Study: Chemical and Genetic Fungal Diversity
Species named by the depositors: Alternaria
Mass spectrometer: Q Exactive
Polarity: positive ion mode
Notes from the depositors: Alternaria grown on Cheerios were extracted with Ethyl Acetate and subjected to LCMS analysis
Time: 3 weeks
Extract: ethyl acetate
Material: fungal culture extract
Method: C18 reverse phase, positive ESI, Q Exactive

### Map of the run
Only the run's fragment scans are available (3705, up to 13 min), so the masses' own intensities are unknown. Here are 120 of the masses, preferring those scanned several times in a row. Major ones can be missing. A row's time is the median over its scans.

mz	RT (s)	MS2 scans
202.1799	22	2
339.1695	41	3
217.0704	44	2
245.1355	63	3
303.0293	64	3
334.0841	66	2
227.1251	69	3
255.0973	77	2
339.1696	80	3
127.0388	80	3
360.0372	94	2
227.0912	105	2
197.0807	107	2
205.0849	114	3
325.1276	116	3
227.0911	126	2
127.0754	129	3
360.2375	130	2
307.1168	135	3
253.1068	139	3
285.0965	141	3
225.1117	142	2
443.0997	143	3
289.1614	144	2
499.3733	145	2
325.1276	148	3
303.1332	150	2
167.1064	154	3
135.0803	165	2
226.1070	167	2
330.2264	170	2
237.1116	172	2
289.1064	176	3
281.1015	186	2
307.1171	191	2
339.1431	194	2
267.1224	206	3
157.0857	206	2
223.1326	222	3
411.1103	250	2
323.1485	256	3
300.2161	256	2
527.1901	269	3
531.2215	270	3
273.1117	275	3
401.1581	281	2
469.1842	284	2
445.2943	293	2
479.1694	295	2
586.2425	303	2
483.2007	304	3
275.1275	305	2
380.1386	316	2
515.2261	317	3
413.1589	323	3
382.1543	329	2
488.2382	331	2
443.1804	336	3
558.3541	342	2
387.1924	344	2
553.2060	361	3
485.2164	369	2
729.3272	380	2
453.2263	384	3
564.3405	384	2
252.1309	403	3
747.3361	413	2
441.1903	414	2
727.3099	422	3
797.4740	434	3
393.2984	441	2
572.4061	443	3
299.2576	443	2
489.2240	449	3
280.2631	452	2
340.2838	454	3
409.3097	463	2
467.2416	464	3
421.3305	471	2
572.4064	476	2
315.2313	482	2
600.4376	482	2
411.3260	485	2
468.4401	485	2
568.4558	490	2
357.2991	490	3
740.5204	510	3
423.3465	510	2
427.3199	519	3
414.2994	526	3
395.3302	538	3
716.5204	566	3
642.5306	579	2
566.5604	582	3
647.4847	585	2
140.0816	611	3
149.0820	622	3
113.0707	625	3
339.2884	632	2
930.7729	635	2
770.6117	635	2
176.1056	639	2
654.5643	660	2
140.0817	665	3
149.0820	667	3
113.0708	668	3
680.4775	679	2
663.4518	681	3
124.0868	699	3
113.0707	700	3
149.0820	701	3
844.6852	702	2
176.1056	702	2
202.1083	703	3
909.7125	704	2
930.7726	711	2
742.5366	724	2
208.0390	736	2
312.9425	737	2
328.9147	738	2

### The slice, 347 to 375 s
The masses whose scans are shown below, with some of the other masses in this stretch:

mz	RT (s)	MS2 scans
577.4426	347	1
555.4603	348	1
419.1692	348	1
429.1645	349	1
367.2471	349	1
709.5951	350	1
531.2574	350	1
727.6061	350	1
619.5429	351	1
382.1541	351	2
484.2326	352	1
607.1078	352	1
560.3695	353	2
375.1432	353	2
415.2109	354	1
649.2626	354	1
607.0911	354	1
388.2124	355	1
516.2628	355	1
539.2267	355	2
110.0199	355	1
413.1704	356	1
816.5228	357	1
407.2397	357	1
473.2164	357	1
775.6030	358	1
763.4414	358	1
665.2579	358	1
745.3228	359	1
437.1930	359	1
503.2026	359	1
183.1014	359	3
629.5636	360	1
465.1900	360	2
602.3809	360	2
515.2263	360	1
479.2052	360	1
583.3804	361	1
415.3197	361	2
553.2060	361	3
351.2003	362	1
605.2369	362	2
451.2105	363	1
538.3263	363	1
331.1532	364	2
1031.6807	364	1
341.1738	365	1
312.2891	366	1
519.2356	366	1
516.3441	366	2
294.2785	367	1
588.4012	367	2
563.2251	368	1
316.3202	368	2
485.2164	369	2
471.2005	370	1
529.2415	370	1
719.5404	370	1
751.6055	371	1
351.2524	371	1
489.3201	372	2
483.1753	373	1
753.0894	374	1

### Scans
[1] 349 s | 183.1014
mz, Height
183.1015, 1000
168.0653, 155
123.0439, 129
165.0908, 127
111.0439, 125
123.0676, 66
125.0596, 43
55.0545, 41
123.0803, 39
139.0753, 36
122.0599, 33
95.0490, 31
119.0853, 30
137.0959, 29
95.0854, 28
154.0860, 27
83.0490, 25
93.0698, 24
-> Likely formula C10H14O3 ([M+H]+, ion C10H15O3+).
Assigned peaks: 183.1015 C10H15O3+ precursor; 165.0908 C10H13O2+ (H2O lost); 139.0753 C8H11O2+ (C2H4O lost); 137.0959 C9H13O+ (CH2O2 lost); 125.0596 C7H9O2+ (C3H6O lost); 123.0803 C8H11O+ (C2H4O2 lost); 123.0439 C7H7O2+ (C3H8O lost); 119.0853 C9H11+ (CH2O2 + H2O lost); 111.0439 C6H7O2+ (C4H8O lost); 95.0854 C7H11+ (C3H4O3 lost); 95.0490 C6H7O+ (C4H8O2 lost); 93.0698 C7H9+ (C3H6O3 lost); 83.0490 C5H7O+; 55.0545 C4H7+

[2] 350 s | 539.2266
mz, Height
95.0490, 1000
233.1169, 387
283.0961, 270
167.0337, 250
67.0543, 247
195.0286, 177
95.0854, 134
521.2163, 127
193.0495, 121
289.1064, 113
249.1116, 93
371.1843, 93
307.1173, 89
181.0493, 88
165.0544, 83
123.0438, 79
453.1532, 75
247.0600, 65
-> The ion is C30H35O9+.
Assigned peaks: 521.2163 C30H33O8+ (H2O lost); 453.1532 C25H25O8+ (C5H10O lost); 371.1843 C22H27O5+; 307.1173 C16H19O6+; 289.1064 C16H17O5+; 283.0961 C17H15O4+; 249.1116 C14H17O4+; 247.0600 C13H11O5+; 233.1169 C14H17O3+; 195.0286 C9H7O5+; 193.0495 C10H9O4+; 181.0493 C9H9O4+; 167.0337 C8H7O4+; 165.0544 C9H9O3+; 123.0438 C7H7O2+; 95.0854 C7H11+; 95.0490 C6H7O+; 67.0543 C5H7+

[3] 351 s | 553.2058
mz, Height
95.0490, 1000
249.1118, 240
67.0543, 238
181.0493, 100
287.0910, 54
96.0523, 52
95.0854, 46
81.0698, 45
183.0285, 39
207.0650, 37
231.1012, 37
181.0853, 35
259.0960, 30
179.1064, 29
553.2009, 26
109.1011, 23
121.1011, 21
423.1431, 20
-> The ion is C30H33O10+.
Assigned peaks: 553.2009 C30H33O10+ precursor; 287.0910 C16H15O5+; 249.1118 C14H17O4+; 181.0493 C9H9O4+; 95.0854 C7H11+; 95.0490 C6H7O+; 81.0698 C6H9+; 67.0543 C5H7+

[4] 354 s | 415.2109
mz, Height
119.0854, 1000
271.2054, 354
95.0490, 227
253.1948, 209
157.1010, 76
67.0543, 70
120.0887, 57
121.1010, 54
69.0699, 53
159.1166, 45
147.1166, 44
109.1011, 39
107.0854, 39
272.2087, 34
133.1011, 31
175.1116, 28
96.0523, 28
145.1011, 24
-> Likely formula C24H30O6 ([M+H]+, ion C24H31O6+).
Ranked candidates for C24H30O6 [M+H]+: Dimethyldibenzylidene sorbitol, Cc1ccc(C2OC3COC(c4ccc(C)c(C)c4)OC3C(C(O)CO)O2)cc1C 7%; Austinoneol, C=C1C2(C)CC3=C(C)C4(C=CC(=O)OC4(C)C)CCC3(C)C1(C(=O)OC)C(=O)C2O 4%; none of these 89%
Assigned peaks: 271.2054 C19H27O+; 253.1948 C19H25+; 159.1166 C12H15+; 157.1010 C12H13+; 147.1166 C11H15+; 121.1010 C9H13+; 119.0854 C9H11+; 95.0490 C6H7O+; 69.0699 C5H9+; 67.0543 C5H7+

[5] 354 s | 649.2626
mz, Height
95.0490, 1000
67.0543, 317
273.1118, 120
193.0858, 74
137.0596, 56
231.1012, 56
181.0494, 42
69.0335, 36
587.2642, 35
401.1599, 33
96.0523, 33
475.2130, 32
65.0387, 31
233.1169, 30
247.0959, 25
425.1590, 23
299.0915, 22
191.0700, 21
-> Best ion formula, uncertain: C36H41O11+.
Assigned peaks: 273.1118 C16H17O4+; 231.1012 C14H15O3+; 193.0858 C11H13O3+; 181.0494 C9H9O4+; 137.0596 C8H9O2+; 95.0490 C6H7O+; 67.0543 C5H7+

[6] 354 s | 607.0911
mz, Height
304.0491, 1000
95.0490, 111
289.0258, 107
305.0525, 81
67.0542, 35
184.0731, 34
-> The ion at 304.0491 would be the monomer if this is a proton-bound dimer. Low-mass fragments fit 95.0490 C6H7O+. Formula candidates: C18H29N2O17P2+ 0.25.

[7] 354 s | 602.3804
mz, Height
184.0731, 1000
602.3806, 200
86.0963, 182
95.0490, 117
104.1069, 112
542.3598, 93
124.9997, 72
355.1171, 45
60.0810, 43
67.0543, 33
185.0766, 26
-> Likely formula C31H56NO8P ([M+H]+, ion C31H57NO8P+). Class: Glycerophospholipids.
Assigned peaks: 602.3806 C31H57NO8P+ precursor; 542.3598 C29H53NO6P+ (C2H4O2 lost); 184.0731 C5H15NO4P+; 124.9997 C2H6O4P+; 104.1069 C5H14NO+; 95.0490 C6H7O+; 86.0963 C5H12N+; 60.0810 C3H10N+

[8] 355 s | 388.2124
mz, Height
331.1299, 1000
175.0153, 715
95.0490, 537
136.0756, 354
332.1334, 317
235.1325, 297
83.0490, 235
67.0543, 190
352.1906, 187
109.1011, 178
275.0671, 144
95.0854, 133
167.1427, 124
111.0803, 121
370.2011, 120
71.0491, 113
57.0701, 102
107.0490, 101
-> The ion is C22H30NO5+. This scan alone may not settle the call.
Assigned peaks: 370.2011 C22H28NO4+ (H2O lost); 352.1906 C22H26NO3+ (2 H2O lost); 235.1325 C14H19O3+; 167.1427 C11H19O+; 136.0756 C8H10NO+; 111.0803 C7H11O+; 109.1011 C8H13+; 107.0490 C7H7O+; 95.0854 C7H11+; 95.0490 C6H7O+; 83.0490 C5H7O+; 71.0491 C4H7O+; 67.0543 C5H7+; 57.0701 C4H9+

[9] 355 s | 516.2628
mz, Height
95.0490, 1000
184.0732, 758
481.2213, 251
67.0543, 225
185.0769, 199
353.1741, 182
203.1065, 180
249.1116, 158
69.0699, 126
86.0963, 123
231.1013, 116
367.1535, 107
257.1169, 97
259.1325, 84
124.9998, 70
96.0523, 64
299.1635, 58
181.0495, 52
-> Low-mass fragments fit 95.0490 C6H7O+, 86.0963 C5H12N+, 69.0699 C5H9+, 67.0543 C5H7+.

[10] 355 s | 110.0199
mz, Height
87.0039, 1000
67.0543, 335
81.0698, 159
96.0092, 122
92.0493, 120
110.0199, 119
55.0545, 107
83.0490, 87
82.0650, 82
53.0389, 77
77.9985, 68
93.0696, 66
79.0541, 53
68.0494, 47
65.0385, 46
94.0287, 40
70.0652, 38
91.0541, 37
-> Unknown.

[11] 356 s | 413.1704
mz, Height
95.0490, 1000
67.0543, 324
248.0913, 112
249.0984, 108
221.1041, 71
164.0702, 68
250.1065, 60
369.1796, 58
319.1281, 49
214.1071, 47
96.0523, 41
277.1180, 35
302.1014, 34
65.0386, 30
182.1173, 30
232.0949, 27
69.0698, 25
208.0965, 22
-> Best ion formula, uncertain: C22H25N2O6+.
Assigned peaks: 369.1796 C21H25N2O4+ (CO2 lost); 319.1281 C16H19N2O5+ (C6H6O lost); 250.1065 C13H16NO4+; 249.0984 C13H15NO4+•; 248.0913 C13H14NO4+; 214.1071 C10H16NO4+; 164.0702 C9H10NO2+; 95.0490 C6H7O+; 67.0543 C5H7+

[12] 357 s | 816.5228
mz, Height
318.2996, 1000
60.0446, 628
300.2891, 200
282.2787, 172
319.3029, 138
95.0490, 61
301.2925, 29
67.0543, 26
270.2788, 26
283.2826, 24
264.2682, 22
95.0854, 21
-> Low-mass fragments fit 95.0490 C6H7O+, 60.0446 C2H6NO+.

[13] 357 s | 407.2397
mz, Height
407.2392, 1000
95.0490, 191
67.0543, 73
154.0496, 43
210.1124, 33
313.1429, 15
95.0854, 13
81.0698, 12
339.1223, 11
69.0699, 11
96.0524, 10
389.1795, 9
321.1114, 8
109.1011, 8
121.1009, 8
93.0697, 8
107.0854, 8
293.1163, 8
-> Likely formula C21H36O6 ([M+Na]+, ion C21H36NaO6+). This scan alone may not settle the call.
Assigned peaks: 407.2392 C21H36NaO6+ precursor; 121.1009 C9H13+; 109.1011 C8H13+; 107.0854 C8H11+; 95.0854 C7H11+; 95.0490 C6H7O+; 93.0697 C7H9+; 81.0698 C6H9+; 69.0699 C5H9+; 67.0543 C5H7+

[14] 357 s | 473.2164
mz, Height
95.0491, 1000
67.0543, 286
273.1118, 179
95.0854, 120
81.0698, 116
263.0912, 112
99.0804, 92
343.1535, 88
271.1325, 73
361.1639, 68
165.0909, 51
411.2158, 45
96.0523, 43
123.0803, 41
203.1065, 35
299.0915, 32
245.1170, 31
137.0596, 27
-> Best ion formula, uncertain: C26H33O8+.
Assigned peaks: 411.2158 C25H31O5+ (CH2O3 lost); 361.1639 C20H25O6+; 343.1535 C20H23O5+; 273.1118 C16H17O4+; 271.1325 C17H19O3+; 263.0912 C14H15O5+; 165.0909 C10H13O2+; 123.0803 C8H11O+; 99.0804 C6H11O+; 95.0854 C7H11+; 95.0491 C6H7O+; 81.0698 C6H9+; 67.0543 C5H7+

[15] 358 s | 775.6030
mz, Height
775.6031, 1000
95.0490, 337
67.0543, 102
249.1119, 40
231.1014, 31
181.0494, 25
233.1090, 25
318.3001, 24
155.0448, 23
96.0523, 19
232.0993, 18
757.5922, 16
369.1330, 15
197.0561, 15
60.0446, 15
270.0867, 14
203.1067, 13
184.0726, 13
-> Low-mass fragments fit 155.0448 C6H7N2O3+, 95.0490 C6H7O+, 67.0543 C5H7+.

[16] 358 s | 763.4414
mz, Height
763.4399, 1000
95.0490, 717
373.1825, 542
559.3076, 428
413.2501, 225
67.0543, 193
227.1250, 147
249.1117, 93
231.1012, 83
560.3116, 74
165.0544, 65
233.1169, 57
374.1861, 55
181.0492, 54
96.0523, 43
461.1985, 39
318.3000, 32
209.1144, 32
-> Low-mass fragments fit 95.0490 C6H7O+, 67.0543 C5H7+.

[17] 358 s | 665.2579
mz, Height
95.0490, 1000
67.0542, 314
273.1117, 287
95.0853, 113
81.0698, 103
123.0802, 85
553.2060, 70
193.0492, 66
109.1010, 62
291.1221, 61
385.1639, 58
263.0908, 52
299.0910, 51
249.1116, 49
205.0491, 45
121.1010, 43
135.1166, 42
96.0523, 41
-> Best ion formula, uncertain: C36H41O12+.
Assigned peaks: 553.2060 C30H33O10+; 385.1639 C22H25O6+; 299.0910 C17H15O5+; 291.1221 C16H19O5+; 273.1117 C16H17O4+; 263.0908 C14H15O5+; 249.1116 C14H17O4+; 205.0491 C11H9O4+; 193.0492 C10H9O4+; 135.1166 C10H15+; 123.0802 C8H11O+; 121.1010 C9H13+; 109.1010 C8H13+; 95.0853 C7H11+; 95.0490 C6H7O+; 81.0698 C6H9+; 67.0542 C5H7+

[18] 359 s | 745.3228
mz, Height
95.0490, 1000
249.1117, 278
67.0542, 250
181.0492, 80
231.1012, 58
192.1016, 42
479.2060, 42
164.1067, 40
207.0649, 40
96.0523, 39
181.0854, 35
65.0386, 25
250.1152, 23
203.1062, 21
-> Likely formula C42H48O12 ([M+H]+, ion C42H49O12+).
Ranked candidates for C42H48O12 [M+H]+: CC=CC=CC(O)=C1C(=O)C2(C)C(=O)C(C)(O)C1C(C(=O)C1=C(O)C3(C)C4C(=C(O)C=CC=CC)C(O)=C(C)C(=O)C4(C)OC3(O)C(C)C1=O)C2C=CC (in silico) 12%; CC=CC=CC(O)=C1C(=O)C2(C)C(=O)C(C)(O)C1C(C(=O)C1=C(O)C3(C)C(OC4(C)C(O)=C(C)C(=O)C(=C(O)C=CC=CC)C43)C(C)(O)C1=O)C2C=CC (in silico) 3%; none of these 85%
Assigned peaks: 479.2060 C28H31O7+; 249.1117 C14H17O4+; 231.1012 C14H15O3+; 181.0492 C9H9O4+; 95.0490 C6H7O+; 67.0542 C5H7+

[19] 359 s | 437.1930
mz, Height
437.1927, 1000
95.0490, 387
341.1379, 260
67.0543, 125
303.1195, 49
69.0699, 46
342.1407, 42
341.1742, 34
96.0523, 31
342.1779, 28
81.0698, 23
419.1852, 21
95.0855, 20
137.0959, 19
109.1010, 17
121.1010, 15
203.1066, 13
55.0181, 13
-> Appears at about the same time as scan 4, and the two masses fit one molecule, C24H30O6, as [M+H]+ there and [M+Na]+ here. That would make the ion C24H30NaO6+.
Ranked candidates for C24H30O6 [M+Na]+: Eplerenone, COC(=O)C1CC2=CC(=O)CCC2(C)C23OC2CC2(C)C(CCC24CCC(=O)O4)C13 34%; none of these 66%
Assigned peaks: 437.1927 C24H30NaO6+ precursor; 341.1742 C21H25O4+ (C3H5NaO2 lost); 341.1379 C20H21O5+ (C4H9NaO lost); 303.1195 C15H20NaO5+; 137.0959 C9H13O+; 121.1010 C9H13+; 109.1010 C8H13+; 95.0855 C7H11+; 95.0490 C6H7O+; 81.0698 C6H9+; 69.0699 C5H9+; 67.0543 C5H7+

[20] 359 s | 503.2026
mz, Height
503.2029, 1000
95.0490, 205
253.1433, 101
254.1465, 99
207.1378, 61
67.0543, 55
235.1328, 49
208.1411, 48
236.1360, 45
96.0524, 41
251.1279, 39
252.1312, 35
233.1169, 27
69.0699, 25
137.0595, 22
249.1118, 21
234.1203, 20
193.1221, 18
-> Low-mass fragments fit 137.0595 C8H9O2+, 95.0490 C6H7O+, 69.0699 C5H9+, 67.0543 C5H7+.

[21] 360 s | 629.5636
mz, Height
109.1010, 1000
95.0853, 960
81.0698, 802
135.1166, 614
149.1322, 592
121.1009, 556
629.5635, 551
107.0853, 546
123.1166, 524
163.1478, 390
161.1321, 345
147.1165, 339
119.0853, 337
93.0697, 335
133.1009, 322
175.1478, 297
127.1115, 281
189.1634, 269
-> Formula candidates: C45H73O+ 0.83. Top candidate: [M+H]+ of C45H72O. Assuming C45H73O+: fragments: 189.1634 C14H21+, 175.1478 C13H19+, 163.1478 C12H19+, 161.1321 C12H17+, 149.1322 C11H17+, 147.1165 C11H15+, 135.1166 C10H15+, 133.1009 C10H13+, 127.1115 C8H15O+, 123.1166 C9H15+, 121.1009 C9H13+, 119.0853 C9H11+, 109.1010 C8H13+, 107.0853 C8H11+, 95.0853 C7H11+, 93.0697 C7H9+, 81.0698 C6H9+.

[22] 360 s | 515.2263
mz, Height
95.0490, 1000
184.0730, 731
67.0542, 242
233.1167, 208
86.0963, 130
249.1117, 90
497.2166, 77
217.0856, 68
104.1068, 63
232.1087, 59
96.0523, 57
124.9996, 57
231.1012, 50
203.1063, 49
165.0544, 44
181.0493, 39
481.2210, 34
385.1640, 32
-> Low-mass fragments fit 104.1068 C5H14NO+, 95.0490 C6H7O+, 86.0963 C5H12N+, 67.0542 C5H7+.

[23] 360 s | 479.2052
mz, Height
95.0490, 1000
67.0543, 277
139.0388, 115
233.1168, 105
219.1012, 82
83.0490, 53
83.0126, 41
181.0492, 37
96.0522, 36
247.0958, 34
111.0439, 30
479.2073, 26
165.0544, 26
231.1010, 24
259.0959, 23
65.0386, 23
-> Tentatively bisorbibutenolide, CC=CC=CC(=O)C1C(C2(C)OC(=O)C(C)=C2O)C2C(=C(O)C=CC=CC)C(=O)C1(C)C(=O)C2(C)O or a related isomer (C28H32O8, [M+H-H2O]+). Class: Organooxygen compounds.
Ranked candidates for C28H32O8 [M+H-H2O]+: bisorbibutenolide, CC=CC=CC(=O)C1C(C2(C)OC(=O)C(C)=C2O)C2C(=C(O)C=CC=CC)C(=O)C1(C)C(=O)C2(C)O 46%; none of these 54%
Assigned peaks: 479.2073 C28H31O7+ precursor; 233.1168 C14H17O3+; 219.1012 C13H15O3+; 139.0388 C7H7O3+; 95.0490 C6H7O+; 83.0490 C5H7O+; 83.0126 C4H3O2+; 67.0543 C5H7+

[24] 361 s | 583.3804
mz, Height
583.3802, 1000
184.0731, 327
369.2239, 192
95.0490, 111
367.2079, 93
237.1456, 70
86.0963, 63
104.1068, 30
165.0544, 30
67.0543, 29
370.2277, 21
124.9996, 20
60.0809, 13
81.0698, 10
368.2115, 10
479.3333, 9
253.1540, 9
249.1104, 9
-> Low-mass fragments fit 104.1068 C5H14NO+, 95.0490 C6H7O+, 86.0963 C5H12N+, 67.0543 C5H7+.

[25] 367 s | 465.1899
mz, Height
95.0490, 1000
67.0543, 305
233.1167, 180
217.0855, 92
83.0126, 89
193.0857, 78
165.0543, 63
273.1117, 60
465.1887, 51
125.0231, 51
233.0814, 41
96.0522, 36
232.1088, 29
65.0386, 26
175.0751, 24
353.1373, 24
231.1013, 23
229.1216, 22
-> Best ion formula, uncertain: C27H29O7+.
Assigned peaks: 465.1887 C27H29O7+ precursor; 273.1117 C16H17O4+; 233.1167 C14H17O3+; 233.0814 C13H13O4+; 217.0855 C13H13O3+; 193.0857 C11H13O3+; 165.0543 C9H9O3+; 125.0231 C6H5O3+; 95.0490 C6H7O+; 83.0126 C4H3O2+; 67.0543 C5H7+

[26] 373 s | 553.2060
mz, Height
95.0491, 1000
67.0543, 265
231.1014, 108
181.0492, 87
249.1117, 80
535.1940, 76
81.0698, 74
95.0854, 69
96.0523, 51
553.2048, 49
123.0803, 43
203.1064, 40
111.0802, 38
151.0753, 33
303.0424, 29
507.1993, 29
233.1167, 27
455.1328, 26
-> The ion is C30H33O10+.
Assigned peaks: 553.2048 C30H33O10+ precursor; 535.1940 C30H31O9+ (H2O lost); 249.1117 C14H17O4+; 231.1014 C14H15O3+; 203.1064 C13H15O2+; 181.0492 C9H9O4+; 123.0803 C8H11O+; 95.0854 C7H11+; 95.0491 C6H7O+; 81.0698 C6H9+; 67.0543 C5H7+

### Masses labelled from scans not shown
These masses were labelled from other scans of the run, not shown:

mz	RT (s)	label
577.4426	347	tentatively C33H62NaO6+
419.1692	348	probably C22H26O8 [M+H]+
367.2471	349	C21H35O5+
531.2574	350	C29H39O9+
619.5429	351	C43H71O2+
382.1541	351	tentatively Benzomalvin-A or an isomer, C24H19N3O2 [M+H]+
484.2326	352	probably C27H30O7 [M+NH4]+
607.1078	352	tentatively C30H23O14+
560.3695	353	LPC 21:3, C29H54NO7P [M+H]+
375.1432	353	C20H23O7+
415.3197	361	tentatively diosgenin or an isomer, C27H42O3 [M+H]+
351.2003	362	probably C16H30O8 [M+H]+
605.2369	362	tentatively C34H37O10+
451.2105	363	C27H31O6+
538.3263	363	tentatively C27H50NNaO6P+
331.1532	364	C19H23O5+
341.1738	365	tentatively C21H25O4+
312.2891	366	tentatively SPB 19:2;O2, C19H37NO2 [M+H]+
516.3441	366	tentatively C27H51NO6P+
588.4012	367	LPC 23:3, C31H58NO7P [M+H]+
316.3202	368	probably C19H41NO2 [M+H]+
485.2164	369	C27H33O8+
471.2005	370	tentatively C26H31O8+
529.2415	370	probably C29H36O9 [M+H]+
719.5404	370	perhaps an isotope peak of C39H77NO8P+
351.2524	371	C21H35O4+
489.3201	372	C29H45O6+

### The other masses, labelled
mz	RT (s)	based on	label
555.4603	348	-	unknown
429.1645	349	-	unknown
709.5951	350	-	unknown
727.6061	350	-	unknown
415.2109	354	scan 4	probably C24H30O6 [M+H]+
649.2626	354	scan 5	tentatively C36H41O11+
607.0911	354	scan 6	unknown
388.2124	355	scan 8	probably C22H30NO5+
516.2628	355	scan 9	unknown
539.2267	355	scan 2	C30H35O9+
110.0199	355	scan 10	unknown
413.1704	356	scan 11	tentatively C22H25N2O6+
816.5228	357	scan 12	unknown
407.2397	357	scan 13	probably C21H36O6 [M+Na]+
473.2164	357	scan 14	tentatively C26H33O8+
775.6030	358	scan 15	unknown
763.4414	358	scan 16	unknown
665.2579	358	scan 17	tentatively C36H41O12+
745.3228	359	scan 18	probably C42H48O12 [M+H]+
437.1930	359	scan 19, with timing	probably [M+Na]+ of the molecule that gives 415.2109 (C24H30O6)
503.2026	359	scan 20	unknown
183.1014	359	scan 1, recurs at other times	probably C10H14O3 [M+H]+ (perhaps background, or a peak's tail)
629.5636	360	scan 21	unknown
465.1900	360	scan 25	tentatively C27H29O7+
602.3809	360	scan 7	probably C31H56NO8P [M+H]+
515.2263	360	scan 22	unknown
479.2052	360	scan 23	tentatively bisorbibutenolide or an isomer, C28H32O8 [M+H-H2O]+
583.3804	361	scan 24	unknown
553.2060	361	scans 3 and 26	C30H33O10+
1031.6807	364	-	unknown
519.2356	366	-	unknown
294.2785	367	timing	probably [M+H-H2O]+ of the molecule that gives 312.2891 (tentatively SPB 19:2;O2)
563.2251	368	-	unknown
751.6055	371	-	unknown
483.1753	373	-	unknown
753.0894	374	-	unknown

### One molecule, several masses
- At 354 s, 2 masses probably come from one molecule, C24H30O6: 415.2109 [M+H]+ and 437.1930 [M+Na]+.
- At 366 s, 2 masses probably come from one molecule, tentatively SPB 19:2;O2 (C19H37NO2): 312.2891 [M+H]+ and 294.2785 [M+H-H2O]+.